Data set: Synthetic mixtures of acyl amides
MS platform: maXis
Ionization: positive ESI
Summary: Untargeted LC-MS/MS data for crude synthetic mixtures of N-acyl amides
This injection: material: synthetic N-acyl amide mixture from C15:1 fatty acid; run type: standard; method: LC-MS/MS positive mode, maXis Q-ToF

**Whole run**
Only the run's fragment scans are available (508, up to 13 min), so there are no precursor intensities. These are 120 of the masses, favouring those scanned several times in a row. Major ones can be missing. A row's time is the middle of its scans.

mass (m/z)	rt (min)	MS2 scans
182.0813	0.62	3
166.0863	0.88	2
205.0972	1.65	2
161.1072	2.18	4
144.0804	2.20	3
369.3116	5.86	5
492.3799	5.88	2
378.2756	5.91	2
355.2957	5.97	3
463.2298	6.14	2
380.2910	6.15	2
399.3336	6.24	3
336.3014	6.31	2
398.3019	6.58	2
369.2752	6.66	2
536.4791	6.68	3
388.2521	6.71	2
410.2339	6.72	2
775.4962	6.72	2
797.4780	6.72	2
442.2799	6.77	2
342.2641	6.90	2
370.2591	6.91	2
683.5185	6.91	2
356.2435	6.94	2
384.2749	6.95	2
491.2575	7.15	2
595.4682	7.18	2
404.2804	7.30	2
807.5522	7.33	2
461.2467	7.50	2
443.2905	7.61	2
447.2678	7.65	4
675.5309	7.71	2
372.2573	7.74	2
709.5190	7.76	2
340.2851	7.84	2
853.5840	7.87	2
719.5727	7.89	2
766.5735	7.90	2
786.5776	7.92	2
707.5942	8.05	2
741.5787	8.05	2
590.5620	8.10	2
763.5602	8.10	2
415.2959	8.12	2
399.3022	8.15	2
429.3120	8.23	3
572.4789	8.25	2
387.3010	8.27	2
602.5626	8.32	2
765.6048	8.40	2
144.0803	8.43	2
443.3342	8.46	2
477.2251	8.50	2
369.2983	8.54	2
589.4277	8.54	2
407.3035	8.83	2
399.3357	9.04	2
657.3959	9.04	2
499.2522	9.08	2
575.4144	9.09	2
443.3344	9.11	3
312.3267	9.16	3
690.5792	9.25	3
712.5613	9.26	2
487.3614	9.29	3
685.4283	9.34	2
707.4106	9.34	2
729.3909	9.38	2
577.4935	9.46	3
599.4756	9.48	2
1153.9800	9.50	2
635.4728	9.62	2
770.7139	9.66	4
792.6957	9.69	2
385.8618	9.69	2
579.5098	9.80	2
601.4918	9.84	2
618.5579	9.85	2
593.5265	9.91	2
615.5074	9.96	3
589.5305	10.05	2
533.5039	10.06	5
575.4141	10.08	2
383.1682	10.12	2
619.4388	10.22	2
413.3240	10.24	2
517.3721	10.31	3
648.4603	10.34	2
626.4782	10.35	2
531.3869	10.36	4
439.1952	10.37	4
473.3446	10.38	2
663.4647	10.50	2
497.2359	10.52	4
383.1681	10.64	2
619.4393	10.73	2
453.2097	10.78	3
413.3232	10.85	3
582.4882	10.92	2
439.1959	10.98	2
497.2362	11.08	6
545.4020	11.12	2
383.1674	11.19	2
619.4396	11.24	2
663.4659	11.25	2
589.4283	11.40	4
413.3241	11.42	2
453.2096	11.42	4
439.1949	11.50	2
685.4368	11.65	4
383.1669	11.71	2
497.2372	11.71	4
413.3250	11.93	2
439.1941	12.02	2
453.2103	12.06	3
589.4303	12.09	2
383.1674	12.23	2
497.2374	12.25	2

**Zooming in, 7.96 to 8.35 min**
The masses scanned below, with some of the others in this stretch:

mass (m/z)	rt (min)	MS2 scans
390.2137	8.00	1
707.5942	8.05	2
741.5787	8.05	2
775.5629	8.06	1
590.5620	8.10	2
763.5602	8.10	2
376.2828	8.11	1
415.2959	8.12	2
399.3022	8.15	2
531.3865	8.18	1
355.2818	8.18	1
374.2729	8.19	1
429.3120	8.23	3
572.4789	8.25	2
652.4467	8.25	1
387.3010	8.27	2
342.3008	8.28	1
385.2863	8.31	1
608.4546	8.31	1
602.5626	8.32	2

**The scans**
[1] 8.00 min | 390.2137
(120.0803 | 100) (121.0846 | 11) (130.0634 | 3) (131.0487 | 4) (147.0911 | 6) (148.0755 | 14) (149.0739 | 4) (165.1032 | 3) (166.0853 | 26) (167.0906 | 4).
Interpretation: Best ion formula, uncertain: C19H28N5O4+. (p = 0.54).
Peak formulas, by exact mass:
m/z 120.0803 C8H10N+
m/z 131.0487 C9H7O+
m/z 147.0911 C9H11N2+
m/z 148.0755 C9H10NO+
m/z 166.0853 C9H12NO2+

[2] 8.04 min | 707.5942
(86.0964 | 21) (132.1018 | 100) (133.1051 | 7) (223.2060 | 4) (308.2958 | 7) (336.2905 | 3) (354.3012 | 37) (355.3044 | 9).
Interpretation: Composition C42H79N2O6+; not identified further. (p = 0.99). Likely class: Carboxylic acids and derivatives.
Peak formulas, by exact mass:
m/z 86.0964 C5H12N+
m/z 132.1018 C6H14NO2+
m/z 354.3012 C24H38N2+•

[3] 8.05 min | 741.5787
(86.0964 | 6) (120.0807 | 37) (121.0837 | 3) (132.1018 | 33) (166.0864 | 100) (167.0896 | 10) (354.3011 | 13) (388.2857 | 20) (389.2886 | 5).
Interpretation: Small ions: 166.0864 C9H12NO2+, 132.1018 C6H14NO2+, 120.0807 C8H10N+, 86.0964 C5H12N+. Often a marker: 120.0807 (phenylalanine immonium); isomers are possible. No confident formula. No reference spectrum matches.

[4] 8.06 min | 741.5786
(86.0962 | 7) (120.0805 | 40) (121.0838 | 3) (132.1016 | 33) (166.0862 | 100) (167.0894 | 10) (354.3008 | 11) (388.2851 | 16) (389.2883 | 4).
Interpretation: Small ions: 166.0862 C9H12NO2+, 132.1016 C6H14NO2+, 120.0805 C8H10N+, 86.0962 C5H12N+. Often a marker: 120.0805 (phenylalanine immonium); isomers are possible. No confident formula. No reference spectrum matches.

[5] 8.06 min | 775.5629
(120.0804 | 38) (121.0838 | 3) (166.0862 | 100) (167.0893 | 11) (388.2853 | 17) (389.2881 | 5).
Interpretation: Small ions: 166.0862 C9H12NO2+, 120.0804 C8H10N+. Often a marker: 120.0804 (phenylalanine immonium); isomers are possible. No confident formula. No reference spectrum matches.

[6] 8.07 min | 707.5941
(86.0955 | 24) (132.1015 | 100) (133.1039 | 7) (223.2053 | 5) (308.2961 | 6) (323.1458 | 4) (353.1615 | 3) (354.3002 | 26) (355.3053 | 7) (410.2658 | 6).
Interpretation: Composition C42H79N2O6+; not identified further. (p = 0.99). Likely class: Carboxylic acids and derivatives.
Peak formulas, by exact mass:
m/z 86.0955 C5H12N+
m/z 132.1015 C6H14NO2+
m/z 223.2053 C15H27O+
m/z 354.3002 C21H40NO3+

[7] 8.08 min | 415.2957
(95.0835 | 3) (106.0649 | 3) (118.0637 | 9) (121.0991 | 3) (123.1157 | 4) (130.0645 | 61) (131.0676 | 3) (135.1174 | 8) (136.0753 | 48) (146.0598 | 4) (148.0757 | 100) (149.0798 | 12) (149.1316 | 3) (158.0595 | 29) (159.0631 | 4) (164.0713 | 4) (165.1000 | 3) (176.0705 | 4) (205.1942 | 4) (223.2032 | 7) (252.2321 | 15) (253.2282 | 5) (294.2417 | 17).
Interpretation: [M+H]+ of C25H38N2O3; probably Trp-C14:0, CCCCCCCCCCCCCC(=O)NC(Cc1c[nH]c2ccccc12)C(=O)O or a near isomer. A better scan would help confirm this. (p = 0.75).
Candidates for C25H38N2O3 [M+H]+, with the chance of each:
Trp-C14:0, CCCCCCCCCCCCCC(=O)NC(Cc1c[nH]c2ccccc12)C(=O)O, p=0.41
none of these, p=0.59
Peak formulas, by exact mass:
m/z 130.0645 C9H8N+
m/z 135.1174 C10H15+
m/z 136.0753 C8H10NO+
m/z 146.0598 C9H8NO+
m/z 148.0757 C9H10NO+
m/z 158.0595 C10H8NO+
m/z 164.0713 C9H10NO2+
m/z 176.0705 C10H10NO2+
m/z 205.1942 C15H25+
m/z 252.2321 C16H30NO+ (C9H9NO2 lost)
m/z 294.2417 C18H32NO2+ (C7H7NO lost)

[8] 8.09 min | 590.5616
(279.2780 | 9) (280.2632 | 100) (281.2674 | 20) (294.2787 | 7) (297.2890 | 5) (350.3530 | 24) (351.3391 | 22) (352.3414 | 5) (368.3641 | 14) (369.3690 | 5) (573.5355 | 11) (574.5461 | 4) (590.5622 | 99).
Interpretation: Candidate ion formulas, none certain: C37H72N3O2+ 0.80. Under C37H72N3O2+: assigned ions: 573.5355 C37H69N2O2+, 350.3530 C22H44N3+, 297.2890 C18H37N2O+, 294.2787 C19H36NO+, 280.2632 C18H34NO+, 279.2780 C18H35N2+. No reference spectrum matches.

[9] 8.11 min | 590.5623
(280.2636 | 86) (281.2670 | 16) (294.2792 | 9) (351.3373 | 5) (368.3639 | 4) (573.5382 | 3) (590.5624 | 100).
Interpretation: Candidate ion formulas, none certain: C37H72N3O2+ 0.88. Top candidate: [M+H]+ of C37H71N3O2. Under C37H72N3O2+: assigned product ions: 351.3373 C22H43N2O+, 294.2792 C19H36NO+, 280.2636 C18H34NO+. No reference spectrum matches.

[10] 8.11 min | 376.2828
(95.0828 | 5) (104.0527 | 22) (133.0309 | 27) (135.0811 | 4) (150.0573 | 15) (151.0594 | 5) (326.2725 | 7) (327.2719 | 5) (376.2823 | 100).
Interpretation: Best ion formula, uncertain: C21H39NNaO3+. This ion alone may not settle the call.

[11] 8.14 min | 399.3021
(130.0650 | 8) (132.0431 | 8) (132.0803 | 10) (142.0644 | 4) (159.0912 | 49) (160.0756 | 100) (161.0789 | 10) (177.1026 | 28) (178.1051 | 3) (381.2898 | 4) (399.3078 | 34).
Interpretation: Best ion formula, uncertain: C25H39N2O2+. A better scan would help confirm this. (p = 0.73).
Peak formulas, by exact mass:
m/z 130.0650 C9H8N+
m/z 132.0803 C9H10N+
m/z 142.0644 C10H8N+
m/z 159.0912 C10H11N2+
m/z 160.0756 C10H10NO+
m/z 177.1026 C10H13N2O+
m/z 381.2898 C25H37N2O+ (H2O lost)

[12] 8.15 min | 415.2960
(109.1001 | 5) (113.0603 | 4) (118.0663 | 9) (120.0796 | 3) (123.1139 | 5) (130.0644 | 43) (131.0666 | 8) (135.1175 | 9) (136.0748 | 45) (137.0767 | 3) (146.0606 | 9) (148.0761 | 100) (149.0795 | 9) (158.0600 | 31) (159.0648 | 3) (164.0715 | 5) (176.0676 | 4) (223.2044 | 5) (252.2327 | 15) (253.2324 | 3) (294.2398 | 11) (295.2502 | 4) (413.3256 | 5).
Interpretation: [M+H]+ of C25H38N2O3; a weak lead is Trp-C14:0, CCCCCCCCCCCCCC(=O)NC(Cc1c[nH]c2ccccc12)C(=O)O or something close to it. A better scan would help confirm this. (p = 0.51).
Peak formulas, by exact mass:
m/z 109.1001 C8H13+
m/z 113.0603 C6H9O2+
m/z 130.0644 C9H8N+
m/z 135.1175 C10H15+
m/z 136.0748 C8H10NO+
m/z 146.0606 C9H8NO+
m/z 148.0761 C9H10NO+
m/z 158.0600 C10H8NO+
m/z 223.2044 C15H27O+ (C10H12N2O2 lost)

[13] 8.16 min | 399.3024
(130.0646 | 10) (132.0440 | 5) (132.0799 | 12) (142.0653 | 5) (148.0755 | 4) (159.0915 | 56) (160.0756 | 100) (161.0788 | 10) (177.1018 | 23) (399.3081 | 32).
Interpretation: C25H39N2O2+; most likely C25H38N2O2 as [M+H]+. No structure assigned. (p = 0.73).
Peak formulas, by exact mass:
m/z 130.0646 C9H8N+
m/z 132.0440 C8H6NO+
m/z 132.0799 C9H10N+
m/z 142.0653 C10H8N+
m/z 159.0915 C10H11N2+
m/z 160.0756 C10H10NO+
m/z 177.1018 C10H13N2O+

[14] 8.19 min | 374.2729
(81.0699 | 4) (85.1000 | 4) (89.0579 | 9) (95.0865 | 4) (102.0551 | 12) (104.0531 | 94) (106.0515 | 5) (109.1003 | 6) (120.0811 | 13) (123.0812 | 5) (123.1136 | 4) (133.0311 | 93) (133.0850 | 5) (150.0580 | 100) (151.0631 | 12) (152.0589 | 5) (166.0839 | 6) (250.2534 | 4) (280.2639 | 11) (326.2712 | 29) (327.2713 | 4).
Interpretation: C20H40NO3S+; most likely C20H39NO3S as [M+H]+. No structure assigned. (p = 1.00). Likely class: Carboxylic acids and derivatives.
Peak formulas, by exact mass:
m/z 81.0699 C6H9+
m/z 102.0551 C4H8NO2+
m/z 104.0531 C4H10NS+
m/z 109.1003 C8H13+
m/z 120.0811 C8H10N+
m/z 133.0311 C5H9O2S+
m/z 150.0580 C5H12NO2S+

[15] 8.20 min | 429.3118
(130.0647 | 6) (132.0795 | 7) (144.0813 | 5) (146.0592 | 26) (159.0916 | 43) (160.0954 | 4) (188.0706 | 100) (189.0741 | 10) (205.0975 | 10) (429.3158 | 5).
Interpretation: C26H41N2O3+; most likely C26H40N2O3 as [M+H]+. No structure assigned. (p = 1.00). Likely class: Carboxylic acids and derivatives.
Candidates for C26H40N2O3 [M+H]+, with the chance of each:
3-(1H-indol-3-yl)-2-(pentadecanoylamino)propanoic acid, CCCCCCCCCCCCCCC(=O)NC(Cc1c[nH]c2ccccc12)C(=O)O (in silico), p=0.12
none of these, p=0.88
Peak formulas, by exact mass:
m/z 130.0647 C9H8N+
m/z 144.0813 C10H10N+
m/z 146.0592 C9H8NO+
m/z 159.0916 C10H11N2+
m/z 188.0706 C11H10NO2+
m/z 205.0975 C11H13N2O2+

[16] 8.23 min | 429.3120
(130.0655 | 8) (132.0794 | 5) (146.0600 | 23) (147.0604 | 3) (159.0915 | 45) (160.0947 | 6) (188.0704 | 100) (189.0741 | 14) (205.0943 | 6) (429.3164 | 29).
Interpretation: C26H41N2O3+; most likely C26H40N2O3 as [M+H]+. No structure assigned. (p = 1.00). Likely class: Carboxylic acids and derivatives.
Candidates for C26H40N2O3 [M+H]+, with the chance of each:
3-(1H-indol-3-yl)-2-(pentadecanoylamino)propanoic acid, CCCCCCCCCCCCCCC(=O)NC(Cc1c[nH]c2ccccc12)C(=O)O (in silico), p=0.12
none of these, p=0.88
Peak formulas, by exact mass:
m/z 130.0655 C9H8N+
m/z 146.0600 C9H8NO+
m/z 159.0915 C10H11N2+
m/z 188.0704 C11H10NO2+

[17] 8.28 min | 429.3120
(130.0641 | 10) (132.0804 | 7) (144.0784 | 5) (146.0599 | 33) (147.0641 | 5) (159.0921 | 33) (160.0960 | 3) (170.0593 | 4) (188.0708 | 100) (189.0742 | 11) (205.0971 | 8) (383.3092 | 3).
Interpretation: C26H41N2O3+; most likely C26H40N2O3 as [M+H]+. No structure assigned. (p = 1.00).
Candidates for C26H40N2O3 [M+H]+, with the chance of each:
3-(1H-indol-3-yl)-2-(pentadecanoylamino)propanoic acid, CCCCCCCCCCCCCCC(=O)NC(Cc1c[nH]c2ccccc12)C(=O)O (in silico), p=0.12
none of these, p=0.88
Peak formulas, by exact mass:
m/z 130.0641 C9H8N+
m/z 132.0804 C9H10N+
m/z 146.0599 C9H8NO+
m/z 159.0921 C10H11N2+
m/z 188.0708 C11H10NO2+
m/z 205.0971 C11H13N2O2+

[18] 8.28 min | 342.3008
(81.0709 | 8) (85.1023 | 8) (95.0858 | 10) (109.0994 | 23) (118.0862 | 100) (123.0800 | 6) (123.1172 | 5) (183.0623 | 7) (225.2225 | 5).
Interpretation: C20H40NO3+; most likely C20H39NO3 as [M+H]+. No structure assigned. (p = 0.94). Likely class: Carboxylic acids and derivatives.
Peak formulas, by exact mass:
m/z 95.0858 C7H11+
m/z 118.0862 C5H12NO2+
m/z 123.0800 C8H11O+
m/z 123.1172 C9H15+

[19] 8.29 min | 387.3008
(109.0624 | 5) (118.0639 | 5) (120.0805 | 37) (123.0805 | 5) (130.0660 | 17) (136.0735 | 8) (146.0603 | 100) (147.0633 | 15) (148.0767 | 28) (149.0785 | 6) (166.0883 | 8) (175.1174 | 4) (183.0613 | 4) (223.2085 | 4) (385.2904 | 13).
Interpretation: C24H39N2O2+; most likely C24H38N2O2 as [M+H]+. No structure assigned. (p = 0.84).
Peak formulas, by exact mass:
m/z 120.0805 C8H10N+
m/z 123.0805 C8H11O+
m/z 146.0603 C9H8NO+

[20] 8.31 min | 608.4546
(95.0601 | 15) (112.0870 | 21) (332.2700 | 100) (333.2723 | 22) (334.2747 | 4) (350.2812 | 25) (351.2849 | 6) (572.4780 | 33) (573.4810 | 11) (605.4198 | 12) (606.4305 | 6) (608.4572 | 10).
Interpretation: Small ions: 112.0870 C5H10N3+, 95.0601 C5H7N2+. No confident formula. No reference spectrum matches.

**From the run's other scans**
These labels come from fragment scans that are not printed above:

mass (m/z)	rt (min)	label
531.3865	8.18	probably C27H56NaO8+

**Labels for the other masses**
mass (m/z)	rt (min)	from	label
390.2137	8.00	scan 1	tentatively C19H28N5O4+
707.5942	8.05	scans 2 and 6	C42H79N2O6+
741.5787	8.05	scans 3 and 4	unknown
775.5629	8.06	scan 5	unknown
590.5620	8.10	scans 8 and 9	unknown
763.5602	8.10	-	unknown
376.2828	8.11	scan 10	tentatively C21H39NNaO3+
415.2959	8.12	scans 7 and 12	likely Trp-C14:0 or an isomer, C25H38N2O3 [M+H]+
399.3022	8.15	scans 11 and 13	probably C25H38N2O2 [M+H]+
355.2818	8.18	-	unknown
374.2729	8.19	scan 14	probably C20H39NO3S [M+H]+
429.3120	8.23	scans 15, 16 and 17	probably C26H40N2O3 [M+H]+
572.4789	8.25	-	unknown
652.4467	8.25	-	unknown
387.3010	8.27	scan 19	probably C24H38N2O2 [M+H]+
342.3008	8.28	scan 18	probably C20H39NO3 [M+H]+
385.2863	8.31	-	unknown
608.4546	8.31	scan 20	unknown
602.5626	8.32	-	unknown